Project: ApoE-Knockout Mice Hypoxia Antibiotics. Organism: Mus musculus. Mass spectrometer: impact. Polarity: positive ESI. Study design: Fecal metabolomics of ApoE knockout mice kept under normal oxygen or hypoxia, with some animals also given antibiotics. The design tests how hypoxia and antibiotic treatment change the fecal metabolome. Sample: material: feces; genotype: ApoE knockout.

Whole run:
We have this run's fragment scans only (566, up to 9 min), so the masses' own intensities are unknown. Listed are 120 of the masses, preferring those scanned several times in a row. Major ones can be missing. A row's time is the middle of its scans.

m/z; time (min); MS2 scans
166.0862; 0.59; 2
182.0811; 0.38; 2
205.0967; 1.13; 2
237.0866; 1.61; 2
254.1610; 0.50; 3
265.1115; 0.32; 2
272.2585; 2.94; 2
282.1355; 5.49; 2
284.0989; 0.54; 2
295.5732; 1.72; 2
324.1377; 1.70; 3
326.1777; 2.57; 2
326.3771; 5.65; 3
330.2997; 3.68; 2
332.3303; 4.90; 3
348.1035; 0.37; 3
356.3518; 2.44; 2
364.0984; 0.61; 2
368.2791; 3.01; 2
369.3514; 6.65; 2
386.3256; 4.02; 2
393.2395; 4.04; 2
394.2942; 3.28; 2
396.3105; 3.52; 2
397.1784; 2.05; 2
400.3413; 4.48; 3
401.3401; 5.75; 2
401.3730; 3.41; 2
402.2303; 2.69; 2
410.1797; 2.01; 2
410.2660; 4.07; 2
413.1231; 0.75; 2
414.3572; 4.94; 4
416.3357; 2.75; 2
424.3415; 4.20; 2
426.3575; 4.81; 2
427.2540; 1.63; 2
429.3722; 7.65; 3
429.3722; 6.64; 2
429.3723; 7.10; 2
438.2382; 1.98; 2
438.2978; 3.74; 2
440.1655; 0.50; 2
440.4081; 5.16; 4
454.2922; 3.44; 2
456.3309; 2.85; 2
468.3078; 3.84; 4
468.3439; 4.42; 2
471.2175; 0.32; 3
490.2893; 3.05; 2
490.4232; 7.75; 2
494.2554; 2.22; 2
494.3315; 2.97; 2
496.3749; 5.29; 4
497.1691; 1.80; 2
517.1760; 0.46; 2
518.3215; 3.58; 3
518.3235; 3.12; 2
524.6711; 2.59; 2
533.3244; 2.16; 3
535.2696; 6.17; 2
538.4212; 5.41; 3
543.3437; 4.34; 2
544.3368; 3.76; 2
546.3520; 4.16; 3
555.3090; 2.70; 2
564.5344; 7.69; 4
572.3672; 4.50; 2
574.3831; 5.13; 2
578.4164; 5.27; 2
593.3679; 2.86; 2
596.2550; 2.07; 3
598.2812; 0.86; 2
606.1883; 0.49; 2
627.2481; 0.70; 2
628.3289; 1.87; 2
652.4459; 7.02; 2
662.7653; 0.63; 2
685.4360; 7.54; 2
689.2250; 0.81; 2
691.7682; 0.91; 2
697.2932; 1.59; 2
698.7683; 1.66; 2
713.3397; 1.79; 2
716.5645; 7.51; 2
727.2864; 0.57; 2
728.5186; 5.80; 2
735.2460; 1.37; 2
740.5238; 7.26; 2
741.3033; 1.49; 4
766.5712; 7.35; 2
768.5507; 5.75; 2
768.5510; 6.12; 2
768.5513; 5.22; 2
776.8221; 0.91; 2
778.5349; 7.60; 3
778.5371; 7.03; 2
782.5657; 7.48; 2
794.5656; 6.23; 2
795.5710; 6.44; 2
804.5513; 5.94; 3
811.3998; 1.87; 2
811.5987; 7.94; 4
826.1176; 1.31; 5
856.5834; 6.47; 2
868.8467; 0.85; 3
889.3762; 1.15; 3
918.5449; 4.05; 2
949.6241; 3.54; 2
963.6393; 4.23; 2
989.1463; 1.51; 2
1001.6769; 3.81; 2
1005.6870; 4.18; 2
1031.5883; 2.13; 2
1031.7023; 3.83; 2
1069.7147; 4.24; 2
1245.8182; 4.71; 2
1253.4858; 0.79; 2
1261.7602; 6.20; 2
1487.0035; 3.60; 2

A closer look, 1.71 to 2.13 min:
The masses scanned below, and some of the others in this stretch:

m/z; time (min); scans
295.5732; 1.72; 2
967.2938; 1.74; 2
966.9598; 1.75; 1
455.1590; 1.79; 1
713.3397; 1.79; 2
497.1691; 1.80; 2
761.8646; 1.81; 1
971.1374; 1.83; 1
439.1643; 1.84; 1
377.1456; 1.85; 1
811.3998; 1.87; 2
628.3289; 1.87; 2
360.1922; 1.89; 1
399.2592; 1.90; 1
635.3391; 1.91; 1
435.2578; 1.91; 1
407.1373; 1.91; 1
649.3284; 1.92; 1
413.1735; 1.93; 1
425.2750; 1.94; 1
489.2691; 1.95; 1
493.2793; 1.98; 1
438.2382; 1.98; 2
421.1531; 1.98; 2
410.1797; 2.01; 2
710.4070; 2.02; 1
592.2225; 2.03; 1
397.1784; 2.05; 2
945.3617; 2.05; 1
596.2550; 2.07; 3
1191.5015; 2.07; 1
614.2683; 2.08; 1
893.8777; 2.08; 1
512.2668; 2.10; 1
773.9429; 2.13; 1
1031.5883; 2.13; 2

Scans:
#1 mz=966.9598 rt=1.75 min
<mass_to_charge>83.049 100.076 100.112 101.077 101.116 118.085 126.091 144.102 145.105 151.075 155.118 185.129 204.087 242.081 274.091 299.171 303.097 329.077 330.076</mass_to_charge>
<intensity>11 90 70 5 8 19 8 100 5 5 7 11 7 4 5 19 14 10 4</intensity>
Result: By mass alone: 155.118 C8H15N2O+, 144.102 C7H14NO2+, 118.085 C5H12NO2+, 100.112 C6H14N+, 100.076 C5H10NO+. Formula: undetermined. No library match.

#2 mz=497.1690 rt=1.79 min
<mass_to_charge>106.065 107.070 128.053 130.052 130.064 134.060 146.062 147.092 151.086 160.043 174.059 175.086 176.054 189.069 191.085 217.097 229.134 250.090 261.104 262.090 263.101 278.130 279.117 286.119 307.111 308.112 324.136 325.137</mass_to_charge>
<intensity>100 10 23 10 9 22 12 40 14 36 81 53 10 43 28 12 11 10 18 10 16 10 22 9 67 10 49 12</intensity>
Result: Likely calcium adduct ion: CaC17H35N3O9S+.

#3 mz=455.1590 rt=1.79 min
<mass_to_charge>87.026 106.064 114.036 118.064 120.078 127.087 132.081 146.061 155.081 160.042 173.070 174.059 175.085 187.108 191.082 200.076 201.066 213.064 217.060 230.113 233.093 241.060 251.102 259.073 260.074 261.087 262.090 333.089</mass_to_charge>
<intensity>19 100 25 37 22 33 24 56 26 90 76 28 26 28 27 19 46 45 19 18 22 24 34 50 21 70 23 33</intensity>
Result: Ion C19H27N4O7S+, likely [M+H]+ of C19H26N4O7S; structure open.
Structure candidates for C19H26N4O7S [M+H]+, most likely first:
15% CC1(C)SC(C(NC(=O)C(N)c2ccccc2)C(=O)NC(CO)C(=O)O)NC1C(=O)O (in silico)
85% other
Fragment ions:
m/z 87.026 C4H7S+
m/z 106.064 C7H8N+
m/z 114.036 C5H8NS+
m/z 118.064 C8H8N+
m/z 132.081 C9H10N+
m/z 155.081 C7H11N2O2+
m/z 160.042 C6H10NO2S+
m/z 173.070 C10H9N2O+
m/z 174.059 C7H12NO2S+
m/z 187.108 C8H15N2O3+
m/z 200.076 C5H14NO7+
m/z 201.066 C11H9N2O2+
m/z 230.113 C9H16N3O4+
m/z 233.093 C12H13N2O3+
m/z 251.102 C12H15N2O4+
m/z 259.073 C10H15N2O4S+ (loss of C9H12N2O3)
m/z 333.089 C16H17N2O4S+ (loss of C3H10N2O3)

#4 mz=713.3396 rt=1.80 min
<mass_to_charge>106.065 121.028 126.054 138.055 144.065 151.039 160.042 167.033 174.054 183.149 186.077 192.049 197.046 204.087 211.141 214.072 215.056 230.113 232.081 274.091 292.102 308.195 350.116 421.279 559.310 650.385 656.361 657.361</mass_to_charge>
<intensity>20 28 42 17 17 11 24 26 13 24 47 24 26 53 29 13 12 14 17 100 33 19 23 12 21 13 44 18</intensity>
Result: By mass alone: 144.065 C6H10NO3+, 138.055 C7H8NO2+, 106.065 C7H8N+. Formula: undetermined. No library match.

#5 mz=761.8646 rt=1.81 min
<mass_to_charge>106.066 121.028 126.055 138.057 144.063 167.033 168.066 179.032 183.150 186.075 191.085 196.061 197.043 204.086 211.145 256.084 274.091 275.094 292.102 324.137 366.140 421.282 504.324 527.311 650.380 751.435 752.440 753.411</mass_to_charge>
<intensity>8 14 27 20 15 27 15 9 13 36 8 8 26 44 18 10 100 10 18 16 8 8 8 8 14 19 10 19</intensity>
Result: By mass alone: 168.066 C8H10NO3+, 126.055 C6H8NO2+. Formula: undetermined. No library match.

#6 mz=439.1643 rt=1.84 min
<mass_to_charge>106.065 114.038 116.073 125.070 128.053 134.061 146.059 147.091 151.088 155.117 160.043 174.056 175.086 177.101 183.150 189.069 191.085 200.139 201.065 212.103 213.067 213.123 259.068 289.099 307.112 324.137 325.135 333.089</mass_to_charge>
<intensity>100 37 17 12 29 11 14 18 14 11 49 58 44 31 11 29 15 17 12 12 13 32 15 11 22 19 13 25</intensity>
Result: Ion C19H27N4O6S+, likely [M+H]+ of C19H26N4O6S; structure open. This scan alone may not settle the call.
Fragment ions:
m/z 106.065 C7H8N+
m/z 114.038 C5H8NS+
m/z 125.070 C6H9N2O+
m/z 128.053 C6H10NS+
m/z 146.059 C9H8NO+
m/z 147.091 C9H11N2+
m/z 155.117 C8H15N2O+
m/z 160.043 C6H10NO2S+
m/z 175.086 C10H11N2O+
m/z 177.101 C10H13N2O+
m/z 200.139 C9H18N3O2+
m/z 212.103 C9H14N3O3+
m/z 213.123 C10H17N2O3+
m/z 289.099 C15H17N2O2S+ (loss of C4H10N2O4)
m/z 307.112 C18H17N3S+•
m/z 324.137 C15H22N3O3S+ (loss of C4H5NO3)
m/z 325.135 C16H23NO4S+•
m/z 333.089 C16H17N2O4S+ (loss of C3H10N2O2)

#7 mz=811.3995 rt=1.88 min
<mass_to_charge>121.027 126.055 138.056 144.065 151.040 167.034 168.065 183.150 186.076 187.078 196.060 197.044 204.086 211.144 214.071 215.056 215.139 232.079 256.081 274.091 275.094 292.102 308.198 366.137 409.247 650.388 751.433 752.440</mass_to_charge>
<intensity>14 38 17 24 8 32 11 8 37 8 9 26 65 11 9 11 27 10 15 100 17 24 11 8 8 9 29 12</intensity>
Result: By mass alone: 144.065 C6H10NO3+, 126.055 C6H8NO2+. Formula: undetermined. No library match.

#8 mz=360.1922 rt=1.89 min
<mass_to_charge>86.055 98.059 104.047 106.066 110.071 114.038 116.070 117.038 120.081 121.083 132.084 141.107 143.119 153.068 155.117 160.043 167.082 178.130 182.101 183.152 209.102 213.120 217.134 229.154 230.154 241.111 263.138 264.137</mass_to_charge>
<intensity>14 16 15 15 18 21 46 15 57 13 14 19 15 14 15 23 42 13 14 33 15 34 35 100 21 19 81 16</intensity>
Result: Ion C19H26N3O4+, likely [M+H]+ of C19H25N3O4; structure open. This scan alone may not settle the call.
Structure candidates for C19H25N3O4 [M+H]+, most likely first:
27% Phe-Pro-Pro, NC(Cc1ccccc1)C(=O)N1CCCC1C(=O)N1CCCC1C(=O)O
7% Pro-Phe-Pro, O=C(NC(Cc1ccccc1)C(=O)N1CCCC1C(=O)O)C1CCCN1
66% other
Fragment ions:
m/z 98.059 C5H8NO+
m/z 106.066 C7H8N+
m/z 110.071 C5H8N3+
m/z 116.070 C5H10NO2+
m/z 120.081 C8H10N+
m/z 143.119 C7H15N2O+
m/z 155.117 C8H15N2O+
m/z 167.082 C8H11N2O2+ (loss of C11H15NO2)
m/z 217.134 C13H17N2O+ (loss of C6H9NO3)
m/z 229.154 C11H21N2O3+ (loss of C8H5NO)
m/z 230.154 C15H20NO+ (loss of C4H6N2O3)
m/z 263.138 C14H19N2O3+ (loss of C5H7NO)
m/z 264.137 C18H18NO+

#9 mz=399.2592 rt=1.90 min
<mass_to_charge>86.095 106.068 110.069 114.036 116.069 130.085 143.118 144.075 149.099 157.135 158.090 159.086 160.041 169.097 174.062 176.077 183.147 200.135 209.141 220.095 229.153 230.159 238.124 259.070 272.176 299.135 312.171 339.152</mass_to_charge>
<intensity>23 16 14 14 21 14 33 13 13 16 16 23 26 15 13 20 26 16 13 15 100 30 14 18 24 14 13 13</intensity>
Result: Tentative composition C19H35N4O5+.

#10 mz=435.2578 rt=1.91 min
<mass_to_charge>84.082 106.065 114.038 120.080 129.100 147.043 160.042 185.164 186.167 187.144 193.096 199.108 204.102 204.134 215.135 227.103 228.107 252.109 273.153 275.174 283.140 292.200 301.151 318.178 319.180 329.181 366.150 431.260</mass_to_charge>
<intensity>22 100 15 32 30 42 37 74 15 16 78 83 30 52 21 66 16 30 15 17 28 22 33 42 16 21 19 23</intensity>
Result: Tentative composition C22H35N4O5+. This scan alone may not settle the call.
Fragment ions:
m/z 84.082 C5H10N+
m/z 106.065 C7H8N+
m/z 120.080 C8H10N+
m/z 147.043 C9H7O2+
m/z 185.164 C10H21N2O+
m/z 187.144 C9H19N2O2+
m/z 193.096 C10H13N2O2+
m/z 199.108 C9H15N2O3+
m/z 204.102 C12H14NO2+
m/z 204.134 C8H18N3O3+
m/z 227.103 C10H15N2O4+
m/z 252.109 C12H16N2O4+•
m/z 275.174 C16H23N2O2+ (loss of C6H12N2O3)
m/z 283.140 C12H19N4O4+ (loss of C10H16O)
m/z 301.151 C12H21N4O5+ (loss of C10H14)
m/z 329.181 C14H25N4O5+ (loss of C8H10)

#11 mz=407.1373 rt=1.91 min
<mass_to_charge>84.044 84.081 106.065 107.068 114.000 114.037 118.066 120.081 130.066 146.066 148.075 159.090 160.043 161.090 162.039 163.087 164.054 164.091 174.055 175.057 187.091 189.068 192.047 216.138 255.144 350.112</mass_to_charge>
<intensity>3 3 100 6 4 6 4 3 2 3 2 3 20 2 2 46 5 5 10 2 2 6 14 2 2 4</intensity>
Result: Tentatively CNC(=O)NC(C(=O)NC1C(=O)N2C1SC(C)(C)C2C(=O)O)c1ccccc1 or a related isomer (C18H22N4O5S, [M+H]+). Class: Peptidomimetics.
Fragment ions:
m/z 106.065 C7H8N+
m/z 114.037 C5H8NS+
m/z 163.087 C9H11N2O+
m/z 164.054 C5H10NO5+
m/z 174.055 C10H8NO2+
m/z 192.047 C10H10NOS+

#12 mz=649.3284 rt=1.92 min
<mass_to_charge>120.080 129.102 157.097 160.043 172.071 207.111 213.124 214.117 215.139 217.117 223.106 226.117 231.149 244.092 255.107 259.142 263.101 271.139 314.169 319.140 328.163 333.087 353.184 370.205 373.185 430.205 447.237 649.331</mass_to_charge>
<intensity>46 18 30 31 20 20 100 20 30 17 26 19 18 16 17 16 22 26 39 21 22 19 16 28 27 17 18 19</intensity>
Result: By mass alone: 172.071 C6H10N3O3+, 120.080 C8H10N+. Commonly read as 120.080 (phenylalanine immonium), though other structures fit. Formula: undetermined. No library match.

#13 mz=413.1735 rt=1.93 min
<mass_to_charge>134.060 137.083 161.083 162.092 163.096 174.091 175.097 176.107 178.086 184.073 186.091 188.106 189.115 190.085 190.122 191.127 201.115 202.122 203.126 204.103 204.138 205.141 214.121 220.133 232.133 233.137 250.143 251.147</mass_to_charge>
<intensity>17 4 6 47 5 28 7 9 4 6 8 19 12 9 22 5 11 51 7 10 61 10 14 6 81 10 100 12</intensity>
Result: Tentative composition C19H29N2O6S+. This scan alone may not settle the call.
Fragment ions:
m/z 134.060 C8H8NO+
m/z 162.092 C10H12NO+
m/z 174.091 C11H12NO+
m/z 176.107 C11H14NO+
m/z 178.086 C10H12NO2+
m/z 186.091 C12H12NO+
m/z 188.106 C12H14NO+
m/z 189.115 C12H15NO+•
m/z 190.085 C11H12NO2+
m/z 190.122 C12H16NO+
m/z 201.115 C13H15NO+•
m/z 202.122 C13H16NO+
m/z 204.103 C12H14NO2+
m/z 204.138 C13H18NO+
m/z 220.133 C13H18NO2+ (loss of C6H11NO4S)
m/z 232.133 C14H18NO2+ (loss of C5H11NO4S)
m/z 250.143 C14H20NO3+ (loss of C5H9NO3S)

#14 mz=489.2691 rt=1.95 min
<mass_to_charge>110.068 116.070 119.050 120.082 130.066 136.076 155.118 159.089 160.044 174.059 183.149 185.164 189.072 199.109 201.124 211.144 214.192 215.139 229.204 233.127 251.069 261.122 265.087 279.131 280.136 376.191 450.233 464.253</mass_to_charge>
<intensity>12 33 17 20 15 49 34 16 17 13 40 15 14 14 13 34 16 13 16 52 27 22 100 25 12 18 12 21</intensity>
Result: Tentative composition C25H37N4O6+.
Structure candidates for C25H36N4O6 [M+H]+, most likely first:
23% CC(C)CC(N)C(=O)N1CCCC1C(=O)NC(Cc1ccc(O)cc1)C(=O)N1CCCC1C(=O)O
77% other
Fragment ions:
m/z 116.070 C5H10NO2+
m/z 120.082 C8H10N+
m/z 136.076 C8H10NO+
m/z 155.118 C8H15N2O+
m/z 183.149 C10H19N2O+
m/z 185.164 C10H21N2O+
m/z 211.144 C11H19N2O2+
m/z 214.192 C11H24N3O+
m/z 215.139 C10H19N2O3+
m/z 233.127 C13H17N2O2+
m/z 251.069 C16H11O3+
m/z 261.122 C14H17N2O3+
m/z 265.087 C20H11N+•
m/z 376.191 C24H26NO3+

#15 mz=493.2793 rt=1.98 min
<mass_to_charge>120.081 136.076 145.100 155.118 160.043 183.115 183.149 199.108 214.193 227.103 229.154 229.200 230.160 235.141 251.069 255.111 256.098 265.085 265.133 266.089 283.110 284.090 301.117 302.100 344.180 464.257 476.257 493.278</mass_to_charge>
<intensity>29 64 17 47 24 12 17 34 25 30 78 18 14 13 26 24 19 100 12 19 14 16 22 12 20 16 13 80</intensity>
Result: Tentative composition C28H37N4O4+.
Structure candidates for C28H36N4O4 [M+H]+, most likely first:
15% O=C1C2c3cc(ccc3OC2c2ccc(O)cc2)C2CC(O)=NCCCN1CCCCNCCCN2
4% O=C1CC2NCCCNCCCCN(CCCN1)C(=O)C1c3c(cccc32)OC1c1ccc(O)cc1
4% O=C1CC2NCCCNCCCCN(CCCN1)C(=O)C=Cc1ccc(O)c(c1)Oc1ccc2cc1
77% other
Fragment ions:
m/z 120.081 C8H10N+
m/z 136.076 C8H10NO+
m/z 145.100 C11H13+
m/z 155.118 C8H15N2O+
m/z 183.149 C10H19N2O+
m/z 199.108 C9H15N2O3+
m/z 227.103 C10H15N2O4+
m/z 229.154 C11H21N2O3+
m/z 251.069 C16H11O3+
m/z 255.111 C15H15N2O2+
m/z 256.098 C18H12N2+•
m/z 265.085 C17H13O3+
m/z 265.133 C17H17N2O+
m/z 301.117 C16H17N2O4+ (loss of C12H20N2)
m/z 302.100 C14H14N4O4+•
m/z 493.278 C28H37N4O4+ (precursor)

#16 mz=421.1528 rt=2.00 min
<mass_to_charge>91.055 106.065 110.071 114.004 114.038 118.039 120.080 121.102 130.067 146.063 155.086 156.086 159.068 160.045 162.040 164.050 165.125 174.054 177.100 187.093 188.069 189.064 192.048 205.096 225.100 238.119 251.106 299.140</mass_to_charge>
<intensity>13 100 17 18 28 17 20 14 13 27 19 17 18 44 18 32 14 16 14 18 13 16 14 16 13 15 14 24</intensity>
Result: Tentative composition C19H25N4O5S+.
Structure candidates for C19H24N4O5S [M+H]+, most likely first:
18% CC(N)C(=O)NC(C(=O)NC1C(=O)N2C1SC(C)(C)C2C(=O)O)c1ccccc1
82% other
Fragment ions:
m/z 106.065 C7H8N+
m/z 110.071 C5H8N3+
m/z 118.039 C6H4N3+
m/z 120.080 C8H10N+
m/z 121.102 C9H13+
m/z 146.063 C6H12NOS+
m/z 155.086 C12H11+
m/z 159.068 C10H9NO+•
m/z 162.040 C5H8NO5+
m/z 165.125 C9H15N3+•
m/z 174.054 C10H8NO2+
m/z 188.069 C9H8N4O+•
m/z 192.048 C10H10NOS+
m/z 205.096 C11H13N2O2+
m/z 225.100 C6H17N4O3S+ (loss of C13H8O2)

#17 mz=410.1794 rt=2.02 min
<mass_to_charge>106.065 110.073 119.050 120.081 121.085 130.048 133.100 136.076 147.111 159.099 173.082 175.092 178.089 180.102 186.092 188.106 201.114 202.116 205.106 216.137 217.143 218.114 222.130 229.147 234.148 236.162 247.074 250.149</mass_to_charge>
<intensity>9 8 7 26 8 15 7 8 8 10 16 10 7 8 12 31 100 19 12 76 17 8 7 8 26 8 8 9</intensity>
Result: Tentative composition C20H28NO8+. This scan alone may not settle the call.
Fragment ions:
m/z 106.065 C7H8N+
m/z 120.081 C8H10N+
m/z 136.076 C8H10NO+
m/z 180.102 C10H14NO2+
m/z 186.092 C12H12NO+
m/z 188.106 C12H14NO+
m/z 201.114 C13H15NO+•
m/z 205.106 C9H17O5+
m/z 216.137 C14H18NO+ (loss of C6H10O7)
m/z 234.148 C14H20NO2+ (loss of C6H8O6)
m/z 247.074 C17H11O2+

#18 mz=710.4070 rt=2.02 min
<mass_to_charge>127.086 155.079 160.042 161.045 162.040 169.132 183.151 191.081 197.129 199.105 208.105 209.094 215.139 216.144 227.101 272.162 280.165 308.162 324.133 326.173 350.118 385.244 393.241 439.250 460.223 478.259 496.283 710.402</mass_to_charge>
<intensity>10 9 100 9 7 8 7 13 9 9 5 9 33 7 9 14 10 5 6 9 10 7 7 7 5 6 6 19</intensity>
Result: Ion C33H56N7O10+, likely [M+H]+ of C33H55N7O10; structure open. Much of the strong signal is not assigned to this ion.

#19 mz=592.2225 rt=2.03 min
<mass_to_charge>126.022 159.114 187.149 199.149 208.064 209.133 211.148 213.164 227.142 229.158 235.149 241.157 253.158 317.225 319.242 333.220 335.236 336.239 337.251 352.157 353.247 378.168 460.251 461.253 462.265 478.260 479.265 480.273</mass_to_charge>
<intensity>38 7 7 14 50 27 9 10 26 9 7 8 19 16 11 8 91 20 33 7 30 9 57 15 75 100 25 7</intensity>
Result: Tentative composition C26H42NO10S2+. This scan alone may not settle the call.
Fragment ions:
m/z 126.022 C2H8NO3S+
m/z 199.149 C15H19+
m/z 208.064 C7H14NO4S+
m/z 209.133 C16H17+
m/z 211.148 C16H19+
m/z 213.164 C16H21+
m/z 227.142 C16H19O+
m/z 229.158 C16H21O+
m/z 235.149 C18H19+
m/z 241.157 C17H21O+
m/z 253.158 C18H21O+
m/z 317.225 C24H29+
m/z 319.242 C24H31+
m/z 333.220 C24H29O+
m/z 335.236 C24H31O+
m/z 337.251 C24H33O+
m/z 352.157 C18H26NO4S+
m/z 353.247 C24H33O2+
m/z 378.168 C23H24NO4+
m/z 460.251 C22H38NO9+ (loss of C4H4OS2)

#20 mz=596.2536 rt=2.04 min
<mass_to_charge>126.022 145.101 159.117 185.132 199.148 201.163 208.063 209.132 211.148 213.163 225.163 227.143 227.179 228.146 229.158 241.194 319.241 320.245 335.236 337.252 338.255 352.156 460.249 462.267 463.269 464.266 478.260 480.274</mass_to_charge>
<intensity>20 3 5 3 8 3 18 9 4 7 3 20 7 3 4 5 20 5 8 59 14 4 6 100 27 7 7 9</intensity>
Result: Tentatively 3-Sulfocholyltaurine, CC(CCC(=O)NCCS(=O)(=O)O)C1CCC2C3C(O)CC4CC(OS(=O)(=O)O)CCC4(C)C3CC(O)C12C or a related isomer (C26H45NO10S2, [M+H]+).
Structure candidates for C26H45NO10S2 [M+H]+, most likely first:
40% 3-Sulfocholyltaurine, CC(CCC(=O)NCCS(=O)(=O)O)C1CCC2C3C(O)CC4CC(OS(=O)(=O)O)CCC4(C)C3CC(O)C12C
13% CC(CCC(=O)NCCS(=O)(=O)O)C1CCC2C3C(OS(=O)(=O)O)CC4CC(O)CCC4(C)C3CC(O)C12C
6% CC(CCC(=O)NCCS(=O)(=O)O)C1CCC2C3C(OS(=O)(=O)O)C(O)C4CC(O)CCC4(C)C3CCC12C
41% other
Fragment ions:
m/z 126.022 C2H8NO3S+
m/z 159.117 C12H15+
m/z 199.148 C15H19+
m/z 208.063 C7H14NO4S+
m/z 209.132 C16H17+
m/z 213.163 C16H21+
m/z 227.143 C16H19O+
m/z 227.179 C17H23+
m/z 229.158 C16H21O+
m/z 241.194 C18H25+
m/z 319.241 C24H31+
m/z 335.236 C24H31O+
m/z 337.252 C24H33O+
m/z 462.267 C22H40NO9+ (loss of C4H6OS2)
m/z 464.266 C22H42NO7S+ (loss of C4H4O3S)

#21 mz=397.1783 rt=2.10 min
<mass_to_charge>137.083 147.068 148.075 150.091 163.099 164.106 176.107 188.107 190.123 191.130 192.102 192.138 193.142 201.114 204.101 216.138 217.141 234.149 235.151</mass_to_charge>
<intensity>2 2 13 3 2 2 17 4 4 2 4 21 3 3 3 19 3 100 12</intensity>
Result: Tentative composition C19H29N2O5S+.
Fragment ions:
m/z 148.075 C9H10NO+
m/z 176.107 C11H14NO+
m/z 190.123 C12H16NO+
m/z 192.102 C11H14NO2+
m/z 192.138 C12H18NO+
m/z 216.138 C14H18NO+ (loss of C5H11NO4S)
m/z 234.149 C14H20NO2+ (loss of C5H9NO3S)

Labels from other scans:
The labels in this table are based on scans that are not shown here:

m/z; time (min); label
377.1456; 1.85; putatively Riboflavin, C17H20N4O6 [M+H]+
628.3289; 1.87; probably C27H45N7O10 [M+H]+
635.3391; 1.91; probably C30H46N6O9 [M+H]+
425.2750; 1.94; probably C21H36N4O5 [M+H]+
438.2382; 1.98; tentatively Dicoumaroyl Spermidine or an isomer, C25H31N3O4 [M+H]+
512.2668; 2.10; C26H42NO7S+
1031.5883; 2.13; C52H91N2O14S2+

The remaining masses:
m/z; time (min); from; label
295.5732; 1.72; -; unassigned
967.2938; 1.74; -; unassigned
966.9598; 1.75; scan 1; unassigned
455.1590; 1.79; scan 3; probably C19H26N4O7S [M+H]+
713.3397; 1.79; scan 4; unassigned
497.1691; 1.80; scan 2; probably a calcium adduct ion
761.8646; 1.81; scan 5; unassigned
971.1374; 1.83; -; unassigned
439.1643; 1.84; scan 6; probably C19H26N4O6S [M+H]+
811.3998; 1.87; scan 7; unassigned
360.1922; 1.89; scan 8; probably C19H25N3O4 [M+H]+
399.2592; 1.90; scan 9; tentatively C19H35N4O5+
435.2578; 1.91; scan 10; tentatively C22H35N4O5+
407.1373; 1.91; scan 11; tentatively CNC(=O)NC(C(=O)NC1C(=O)N2C1SC(C)(C)C2C(=O)O)c1ccccc1 or an isomer, C18H22N4O5S [M+H]+
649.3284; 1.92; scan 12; unassigned
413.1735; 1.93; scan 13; tentatively C19H29N2O6S+
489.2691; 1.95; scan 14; tentatively C25H37N4O6+
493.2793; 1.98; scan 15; tentatively C28H37N4O4+
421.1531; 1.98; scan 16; tentatively C19H25N4O5S+
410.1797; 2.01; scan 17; tentatively C20H28NO8+
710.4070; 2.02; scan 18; probably C33H55N7O10 [M+H]+ (the spectrum may be mixed)
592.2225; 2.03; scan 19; tentatively C26H42NO10S2+
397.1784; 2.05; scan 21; tentatively C19H29N2O5S+
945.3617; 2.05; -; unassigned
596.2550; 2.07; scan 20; tentatively 3-Sulfocholyltaurine or an isomer, C26H45NO10S2 [M+H]+
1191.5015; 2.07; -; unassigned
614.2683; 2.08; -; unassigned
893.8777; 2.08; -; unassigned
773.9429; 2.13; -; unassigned